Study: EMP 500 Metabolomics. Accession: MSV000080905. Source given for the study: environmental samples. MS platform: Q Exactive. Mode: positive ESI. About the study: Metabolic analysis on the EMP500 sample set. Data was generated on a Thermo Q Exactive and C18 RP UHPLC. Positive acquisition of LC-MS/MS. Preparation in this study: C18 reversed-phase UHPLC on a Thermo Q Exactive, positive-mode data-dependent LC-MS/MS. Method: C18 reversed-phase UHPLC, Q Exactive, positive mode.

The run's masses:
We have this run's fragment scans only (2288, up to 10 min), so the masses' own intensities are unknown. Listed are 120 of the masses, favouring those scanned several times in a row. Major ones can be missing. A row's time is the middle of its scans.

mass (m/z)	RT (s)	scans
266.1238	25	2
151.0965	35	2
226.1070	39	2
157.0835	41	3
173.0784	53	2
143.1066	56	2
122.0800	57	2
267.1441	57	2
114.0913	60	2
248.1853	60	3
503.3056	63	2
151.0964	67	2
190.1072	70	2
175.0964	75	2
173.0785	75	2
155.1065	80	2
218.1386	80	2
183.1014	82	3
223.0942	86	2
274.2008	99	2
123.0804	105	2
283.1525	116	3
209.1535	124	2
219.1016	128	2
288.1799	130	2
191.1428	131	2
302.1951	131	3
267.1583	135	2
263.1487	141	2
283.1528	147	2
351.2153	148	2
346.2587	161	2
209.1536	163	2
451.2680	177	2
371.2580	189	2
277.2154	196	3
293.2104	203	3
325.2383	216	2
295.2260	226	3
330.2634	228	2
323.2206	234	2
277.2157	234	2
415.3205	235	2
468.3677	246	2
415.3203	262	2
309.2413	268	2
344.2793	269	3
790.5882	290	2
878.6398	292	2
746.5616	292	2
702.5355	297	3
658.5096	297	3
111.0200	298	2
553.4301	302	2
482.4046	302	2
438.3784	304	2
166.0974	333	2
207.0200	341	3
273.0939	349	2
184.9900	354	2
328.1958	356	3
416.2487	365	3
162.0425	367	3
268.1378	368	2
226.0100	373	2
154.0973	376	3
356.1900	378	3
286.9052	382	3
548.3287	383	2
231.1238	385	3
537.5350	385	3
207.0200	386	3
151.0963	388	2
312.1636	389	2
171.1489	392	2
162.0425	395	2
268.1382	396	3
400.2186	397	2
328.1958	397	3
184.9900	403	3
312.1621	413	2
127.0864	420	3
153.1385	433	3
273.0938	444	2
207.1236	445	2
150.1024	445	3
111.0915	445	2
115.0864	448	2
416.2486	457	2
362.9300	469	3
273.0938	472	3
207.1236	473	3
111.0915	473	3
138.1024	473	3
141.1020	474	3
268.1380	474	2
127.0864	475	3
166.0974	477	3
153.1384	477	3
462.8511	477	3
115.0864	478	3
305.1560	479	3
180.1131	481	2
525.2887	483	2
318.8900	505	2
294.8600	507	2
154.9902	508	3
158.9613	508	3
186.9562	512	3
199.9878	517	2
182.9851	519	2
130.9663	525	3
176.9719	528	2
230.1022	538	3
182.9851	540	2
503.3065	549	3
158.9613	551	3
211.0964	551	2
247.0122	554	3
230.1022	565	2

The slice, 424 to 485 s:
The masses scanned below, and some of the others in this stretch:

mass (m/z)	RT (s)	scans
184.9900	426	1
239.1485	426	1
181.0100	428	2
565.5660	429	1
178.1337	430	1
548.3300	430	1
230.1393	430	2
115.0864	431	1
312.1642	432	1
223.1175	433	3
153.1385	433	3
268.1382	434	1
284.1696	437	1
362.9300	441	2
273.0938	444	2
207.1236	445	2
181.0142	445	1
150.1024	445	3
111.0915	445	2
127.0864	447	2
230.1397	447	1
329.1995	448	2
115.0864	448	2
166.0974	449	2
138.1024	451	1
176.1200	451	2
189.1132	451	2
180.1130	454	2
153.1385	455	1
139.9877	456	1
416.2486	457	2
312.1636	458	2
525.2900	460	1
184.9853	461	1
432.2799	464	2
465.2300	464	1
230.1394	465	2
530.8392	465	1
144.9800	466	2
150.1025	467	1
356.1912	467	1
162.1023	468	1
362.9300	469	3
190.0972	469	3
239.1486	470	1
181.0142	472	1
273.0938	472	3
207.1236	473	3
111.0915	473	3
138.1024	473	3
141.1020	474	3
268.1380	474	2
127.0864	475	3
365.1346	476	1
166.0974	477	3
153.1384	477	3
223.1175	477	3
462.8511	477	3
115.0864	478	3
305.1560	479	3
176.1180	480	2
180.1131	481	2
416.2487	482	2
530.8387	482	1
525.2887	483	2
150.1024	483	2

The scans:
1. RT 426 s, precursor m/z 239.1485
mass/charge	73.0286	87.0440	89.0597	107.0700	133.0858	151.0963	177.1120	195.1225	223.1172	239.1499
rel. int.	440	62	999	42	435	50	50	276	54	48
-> Likely pentaethylene glycol, OCCOCCOCCOCCOCCO (C10H22O6, [M+H]+).
Chance of each structure for C10H22O6 [M+H]+:
- 88% pentaethylene glycol, OCCOCCOCCOCCOCCO
- 12% other

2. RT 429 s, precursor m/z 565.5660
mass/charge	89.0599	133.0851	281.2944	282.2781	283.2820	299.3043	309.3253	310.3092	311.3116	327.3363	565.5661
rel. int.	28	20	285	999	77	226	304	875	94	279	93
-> Fragment formulas: 310.3092 C20H40NO+, 309.3253 C20H41N2+, 282.2781 C18H36NO+, 281.2944 C18H37N2+. Likely N-[2-(hexadecanoylamino)ethyl]octadecanamide, CCCCCCCCCCCCCCCCCC(=O)NCCNC(=O)CCCCCCCCCCCCCCC or a close isomer (C36H72N2O2, [M+H]+).

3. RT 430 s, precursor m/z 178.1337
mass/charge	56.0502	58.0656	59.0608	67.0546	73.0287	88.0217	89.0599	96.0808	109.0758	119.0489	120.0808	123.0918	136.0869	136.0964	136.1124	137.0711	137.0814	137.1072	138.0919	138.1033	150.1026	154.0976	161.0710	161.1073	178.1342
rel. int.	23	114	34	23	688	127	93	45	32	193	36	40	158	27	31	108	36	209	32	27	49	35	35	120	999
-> Mass differences fit NH3 to 161.1073, C3H6 to 136.0869. The ion is C10H16N3+. This ion alone may not settle the call.

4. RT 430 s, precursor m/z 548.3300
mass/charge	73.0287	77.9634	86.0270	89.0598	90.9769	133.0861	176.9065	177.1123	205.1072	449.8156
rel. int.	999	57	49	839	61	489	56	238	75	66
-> Peaks explained: 205.1072 C9H17O5+, 177.1123 C8H17O4+, 133.0861 C6H13O3+, 89.0598 C4H9O2+, 73.0287 C3H5O2+. Ion C23H50NO13+, likely [M+NH4]+ of C23H46O13; structure open.
Chance of each structure for C23H46O13 [M+NH4]+:
- 20% O=COCCOCCOCCOCCOCCOCCOCCOCCOCCOCCOCCO (in silico)
- 80% other

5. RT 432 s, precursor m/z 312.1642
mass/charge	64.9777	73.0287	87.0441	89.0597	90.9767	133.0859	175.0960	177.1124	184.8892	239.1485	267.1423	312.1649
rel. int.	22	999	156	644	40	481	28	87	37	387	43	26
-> Fragments: 133.0859 C6H13O3+, 89.0597 C4H9O2+, 73.0287 C3H5O2+. Ion C12H26NO8+, likely [M+NH4]+ of C12H22O8; structure open. Class: Carboxylic acids and derivatives.
Chance of each structure for C12H22O8 [M+NH4]+:
- 18% O=COCCOCCOCCOCCOCCOC=O (in silico)
- 82% other

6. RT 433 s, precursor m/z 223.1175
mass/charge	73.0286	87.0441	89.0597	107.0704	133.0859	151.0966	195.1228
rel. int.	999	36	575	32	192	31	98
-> Tentatively 2-[2-[2-(2-hydroxyethoxy)ethoxy]ethoxy]ethyl formate, O=COCCOCCOCCOCCO (C9H18O6, [M+H]+). Class: Carboxylic acids and derivatives.
Chance of each structure for C9H18O6 [M+H]+:
- 54% 2-[2-[2-(2-hydroxyethoxy)ethoxy]ethoxy]ethyl formate, O=COCCOCCOCCOCCO
- 46% other

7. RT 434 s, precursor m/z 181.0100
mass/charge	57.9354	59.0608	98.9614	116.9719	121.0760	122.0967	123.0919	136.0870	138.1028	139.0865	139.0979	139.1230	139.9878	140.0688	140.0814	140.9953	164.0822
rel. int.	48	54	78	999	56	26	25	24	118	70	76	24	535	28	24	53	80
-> Reads as inorganic or metal-containing ion. A better scan would help confirm this.

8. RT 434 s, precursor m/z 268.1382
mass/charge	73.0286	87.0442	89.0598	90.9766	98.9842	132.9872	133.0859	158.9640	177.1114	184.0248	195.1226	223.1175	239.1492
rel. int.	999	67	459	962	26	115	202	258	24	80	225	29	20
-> Small ions: 133.0859 C6H13O3+, 89.0598 C4H9O2+, 87.0442 C4H7O2+, 73.0286 C3H5O2+. Commonly read as 133.0859 (polyethylene glycol unit), 89.0598 (polyethylene glycol unit), though other structures fit. No confident formula. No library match.

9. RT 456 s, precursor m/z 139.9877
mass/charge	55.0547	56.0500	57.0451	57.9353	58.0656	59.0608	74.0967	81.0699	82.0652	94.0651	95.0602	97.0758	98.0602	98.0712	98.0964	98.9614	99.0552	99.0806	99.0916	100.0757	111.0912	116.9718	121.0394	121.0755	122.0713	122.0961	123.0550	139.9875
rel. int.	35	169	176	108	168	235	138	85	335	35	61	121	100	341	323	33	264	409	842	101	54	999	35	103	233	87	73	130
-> No confident formula. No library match.

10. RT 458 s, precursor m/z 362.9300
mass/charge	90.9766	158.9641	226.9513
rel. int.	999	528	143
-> Reads as salt cluster ion.

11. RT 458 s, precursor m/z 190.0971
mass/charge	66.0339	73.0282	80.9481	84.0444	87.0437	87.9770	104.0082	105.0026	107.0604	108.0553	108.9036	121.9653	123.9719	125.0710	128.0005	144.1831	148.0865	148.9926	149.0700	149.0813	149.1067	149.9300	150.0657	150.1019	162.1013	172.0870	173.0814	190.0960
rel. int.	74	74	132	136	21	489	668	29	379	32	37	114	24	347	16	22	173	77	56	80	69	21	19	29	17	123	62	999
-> Mass differences fit H2O to 172.0870, C2H2O to 148.0865. Peaks explained: 148.0865 C8H10N3+, 125.0710 C6H9N2O+, 107.0604 C6H7N2+, 84.0444 C4H6NO+. Tentative composition C10H12N3O+.

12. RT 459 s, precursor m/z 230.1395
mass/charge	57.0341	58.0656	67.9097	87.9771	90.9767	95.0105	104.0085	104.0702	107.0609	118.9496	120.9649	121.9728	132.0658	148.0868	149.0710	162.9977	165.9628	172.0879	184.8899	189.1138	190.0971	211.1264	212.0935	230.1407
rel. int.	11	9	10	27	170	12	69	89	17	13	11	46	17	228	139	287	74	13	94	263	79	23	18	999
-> Tentative composition C12H16N5+. A better scan would help confirm this.

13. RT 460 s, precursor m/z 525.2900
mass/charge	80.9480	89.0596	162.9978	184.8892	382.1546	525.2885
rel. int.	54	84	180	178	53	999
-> Tentative composition C22H46NaO12+. This ion alone may not settle the call.

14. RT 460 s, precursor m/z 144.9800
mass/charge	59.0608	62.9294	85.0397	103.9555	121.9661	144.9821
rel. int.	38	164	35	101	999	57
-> Reads as inorganic or metal-containing ion. A better scan would help confirm this.

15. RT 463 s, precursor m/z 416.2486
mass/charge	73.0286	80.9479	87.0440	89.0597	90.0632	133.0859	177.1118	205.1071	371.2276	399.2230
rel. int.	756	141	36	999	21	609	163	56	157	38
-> Mass differences fit CH3NO to 371.2276. Fragments: 133.0859 C6H13O3+, 89.0597 C4H9O2+, 73.0286 C3H5O2+. Ion C17H38NO10+, likely [M+NH4]+ of C17H34O10; structure open. Class: Carboxylic acids and derivatives.
Chance of each structure for C17H34O10 [M+NH4]+:
- 21% O=COCCOCCOCCOCCOCCOCCOCCOCCO (in silico)
- 79% other

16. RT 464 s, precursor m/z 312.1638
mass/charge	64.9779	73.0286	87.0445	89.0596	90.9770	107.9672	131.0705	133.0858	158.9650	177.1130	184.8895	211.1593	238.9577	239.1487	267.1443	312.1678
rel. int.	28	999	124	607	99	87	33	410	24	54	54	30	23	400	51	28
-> Ion C12H26NO8+, likely [M+NH4]+ of C12H22O8; structure open.
Chance of each structure for C12H22O8 [M+NH4]+:
- 18% O=COCCOCCOCCOCCOCCOC=O (in silico)
- 82% other

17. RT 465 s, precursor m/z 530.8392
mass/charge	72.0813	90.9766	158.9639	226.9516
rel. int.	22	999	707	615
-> Reads as salt cluster ion (C5H9O12Cl2Na7K+).

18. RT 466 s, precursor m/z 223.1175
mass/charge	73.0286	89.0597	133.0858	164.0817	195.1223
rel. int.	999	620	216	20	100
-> Tentatively 2-[2-[2-(2-hydroxyethoxy)ethoxy]ethoxy]ethyl formate, O=COCCOCCOCCOCCO (C9H18O6, [M+H]+). Class: Carboxylic acids and derivatives.
Chance of each structure for C9H18O6 [M+H]+:
- 54% 2-[2-[2-(2-hydroxyethoxy)ethoxy]ethoxy]ethyl formate, O=COCCOCCOCCOCCO
- 46% other

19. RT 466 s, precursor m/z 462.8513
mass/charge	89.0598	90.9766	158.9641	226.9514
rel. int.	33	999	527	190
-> Reads as salt cluster ion (C4H8O10Cl2Na6K+).

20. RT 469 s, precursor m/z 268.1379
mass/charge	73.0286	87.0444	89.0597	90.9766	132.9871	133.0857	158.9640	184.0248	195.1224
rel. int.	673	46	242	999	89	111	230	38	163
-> Small ions: 89.0597 C4H9O2+, 73.0286 C3H5O2+. Commonly read as 89.0597 (polyethylene glycol unit), though other structures fit. No confident formula. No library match.

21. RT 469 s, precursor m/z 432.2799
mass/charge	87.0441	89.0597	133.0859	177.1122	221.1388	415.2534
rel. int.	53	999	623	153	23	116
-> Mass differences fit NH3 to 415.2534. Likely Nonaethylene glycol, OCCOCCOCCOCCOCCOCCOCCOCCOCCO (C18H38O10, [M+NH4]+).
Chance of each structure for C18H38O10 [M+NH4]+:
- 88% Nonaethylene glycol, OCCOCCOCCOCCOCCOCCOCCOCCOCCO
- 12% other

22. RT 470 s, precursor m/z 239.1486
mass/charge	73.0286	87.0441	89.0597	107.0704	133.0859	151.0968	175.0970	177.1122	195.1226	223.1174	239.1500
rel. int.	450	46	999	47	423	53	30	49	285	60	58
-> Likely pentaethylene glycol, OCCOCCOCCOCCOCCO (C10H22O6, [M+H]+). Class: Organooxygen compounds.
Chance of each structure for C10H22O6 [M+H]+:
- 88% pentaethylene glycol, OCCOCCOCCOCCOCCO
- 12% other

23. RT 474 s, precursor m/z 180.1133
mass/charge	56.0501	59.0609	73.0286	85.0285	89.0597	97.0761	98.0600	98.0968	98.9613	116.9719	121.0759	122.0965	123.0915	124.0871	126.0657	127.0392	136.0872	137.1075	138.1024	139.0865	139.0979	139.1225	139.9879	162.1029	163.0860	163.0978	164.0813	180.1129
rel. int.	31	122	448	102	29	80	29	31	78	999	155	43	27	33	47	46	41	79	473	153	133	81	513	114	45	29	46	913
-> Mass differences fit H2O to 162.1029, C2H2O to 138.1024. Ion C9H14N3O+, likely [M+H]+ of C9H13N3O; structure open.

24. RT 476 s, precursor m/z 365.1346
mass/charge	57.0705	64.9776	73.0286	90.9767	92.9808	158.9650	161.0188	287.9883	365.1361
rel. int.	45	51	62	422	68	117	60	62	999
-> Small ions: 73.0286 C3H5O2+, 57.0705 C4H9+. No confident formula. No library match.

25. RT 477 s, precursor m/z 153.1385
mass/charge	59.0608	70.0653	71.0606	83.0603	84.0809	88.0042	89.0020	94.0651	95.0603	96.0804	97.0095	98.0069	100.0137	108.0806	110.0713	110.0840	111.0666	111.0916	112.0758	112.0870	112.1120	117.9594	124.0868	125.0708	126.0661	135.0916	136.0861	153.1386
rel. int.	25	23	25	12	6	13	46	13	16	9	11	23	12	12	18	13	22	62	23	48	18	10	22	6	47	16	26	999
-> Mass differences fit C3H6 to 111.0916, C2H7N to 108.0806, C3H9N to 94.0651. Fragments: 111.0916 C6H11N2+, 71.0606 C3H7N2+, 70.0653 C4H8N+, 59.0608 C2H7N2+. Tentative composition C9H17N2+.

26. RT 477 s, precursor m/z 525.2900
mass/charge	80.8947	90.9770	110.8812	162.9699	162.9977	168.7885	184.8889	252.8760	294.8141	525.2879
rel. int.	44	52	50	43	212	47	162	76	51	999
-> Tentative composition C22H46NaO12+. This ion alone may not settle the call.

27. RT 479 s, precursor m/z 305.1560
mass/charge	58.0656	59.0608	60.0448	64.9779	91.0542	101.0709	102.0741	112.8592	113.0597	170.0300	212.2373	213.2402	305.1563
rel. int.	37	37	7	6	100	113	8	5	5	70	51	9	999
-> Tentative composition C12H26NaO7+. This ion alone may not settle the call.

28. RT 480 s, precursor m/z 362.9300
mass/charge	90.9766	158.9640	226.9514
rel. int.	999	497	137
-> Reads as salt cluster ion.

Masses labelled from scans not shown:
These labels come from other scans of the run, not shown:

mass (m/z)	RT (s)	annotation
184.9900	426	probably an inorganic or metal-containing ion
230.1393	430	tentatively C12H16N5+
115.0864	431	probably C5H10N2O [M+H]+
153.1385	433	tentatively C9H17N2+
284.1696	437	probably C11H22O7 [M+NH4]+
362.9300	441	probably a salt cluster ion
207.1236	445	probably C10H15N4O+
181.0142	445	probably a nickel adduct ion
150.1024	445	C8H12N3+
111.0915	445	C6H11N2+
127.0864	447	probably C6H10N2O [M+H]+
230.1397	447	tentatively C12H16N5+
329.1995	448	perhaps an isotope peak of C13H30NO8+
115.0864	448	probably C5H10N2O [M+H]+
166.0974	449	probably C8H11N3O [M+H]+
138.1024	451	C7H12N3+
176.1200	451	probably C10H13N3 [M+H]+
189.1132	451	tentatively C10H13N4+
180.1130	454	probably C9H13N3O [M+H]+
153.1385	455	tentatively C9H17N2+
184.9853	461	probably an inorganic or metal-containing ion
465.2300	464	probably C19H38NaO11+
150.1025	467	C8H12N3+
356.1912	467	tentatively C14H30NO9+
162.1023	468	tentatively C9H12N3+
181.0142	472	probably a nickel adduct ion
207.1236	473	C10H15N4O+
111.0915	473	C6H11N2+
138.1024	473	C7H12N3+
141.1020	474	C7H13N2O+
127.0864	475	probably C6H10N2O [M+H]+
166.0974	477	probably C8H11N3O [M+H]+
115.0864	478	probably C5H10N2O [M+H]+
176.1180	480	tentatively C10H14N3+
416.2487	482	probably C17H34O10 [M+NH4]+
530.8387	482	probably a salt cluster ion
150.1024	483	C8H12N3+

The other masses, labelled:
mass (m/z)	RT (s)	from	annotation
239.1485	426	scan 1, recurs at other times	likely pentaethylene glycol, C10H22O6 [M+H]+, usually a lab contaminant (perhaps background, or a peak's tail)
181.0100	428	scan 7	probably an inorganic or metal-containing ion
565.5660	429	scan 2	likely N-[2-(hexadecanoylamino)ethyl]octadecanamide or an isomer, C36H72N2O2 [M+H]+, usually a lab contaminant
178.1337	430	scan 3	probably C10H16N3+
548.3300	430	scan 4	probably C23H46O13 [M+NH4]+
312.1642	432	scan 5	probably C12H22O8 [M+NH4]+
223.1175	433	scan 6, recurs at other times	tentatively 2-[2-[2-(2-hydroxyethoxy)ethoxy]ethoxy]ethyl formate, C9H18O6 [M+H]+, usually a lab contaminant (perhaps background, or a peak's tail)
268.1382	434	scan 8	unlabelled
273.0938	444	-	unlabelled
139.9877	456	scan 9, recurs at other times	unlabelled (perhaps background, or a peak's tail)
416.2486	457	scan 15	probably C17H34O10 [M+NH4]+
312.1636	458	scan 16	probably C12H22O8 [M+NH4]+
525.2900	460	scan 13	tentatively C22H46NaO12+
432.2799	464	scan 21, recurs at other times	likely Nonaethylene glycol, C18H38O10 [M+NH4]+, usually a lab contaminant (perhaps background, or a peak's tail)
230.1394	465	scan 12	tentatively C12H16N5+
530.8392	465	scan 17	probably a salt cluster ion
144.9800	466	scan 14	probably an inorganic or metal-containing ion
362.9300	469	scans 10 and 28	probably a salt cluster ion
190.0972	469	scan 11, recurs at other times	tentatively C10H12N3O+ (perhaps background, or a peak's tail)
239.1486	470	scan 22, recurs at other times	likely pentaethylene glycol, C10H22O6 [M+H]+, usually a lab contaminant (perhaps background, or a peak's tail)
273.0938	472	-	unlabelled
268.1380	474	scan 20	unlabelled
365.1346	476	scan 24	unlabelled
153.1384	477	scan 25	tentatively C9H17N2+
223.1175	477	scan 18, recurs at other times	tentatively 2-[2-[2-(2-hydroxyethoxy)ethoxy]ethoxy]ethyl formate, C9H18O6 [M+H]+, usually a lab contaminant (perhaps background, or a peak's tail)
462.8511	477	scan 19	probably a salt cluster ion
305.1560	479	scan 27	tentatively C12H26NaO7+
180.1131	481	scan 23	probably C9H13N3O [M+H]+
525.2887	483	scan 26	tentatively C22H46NaO12+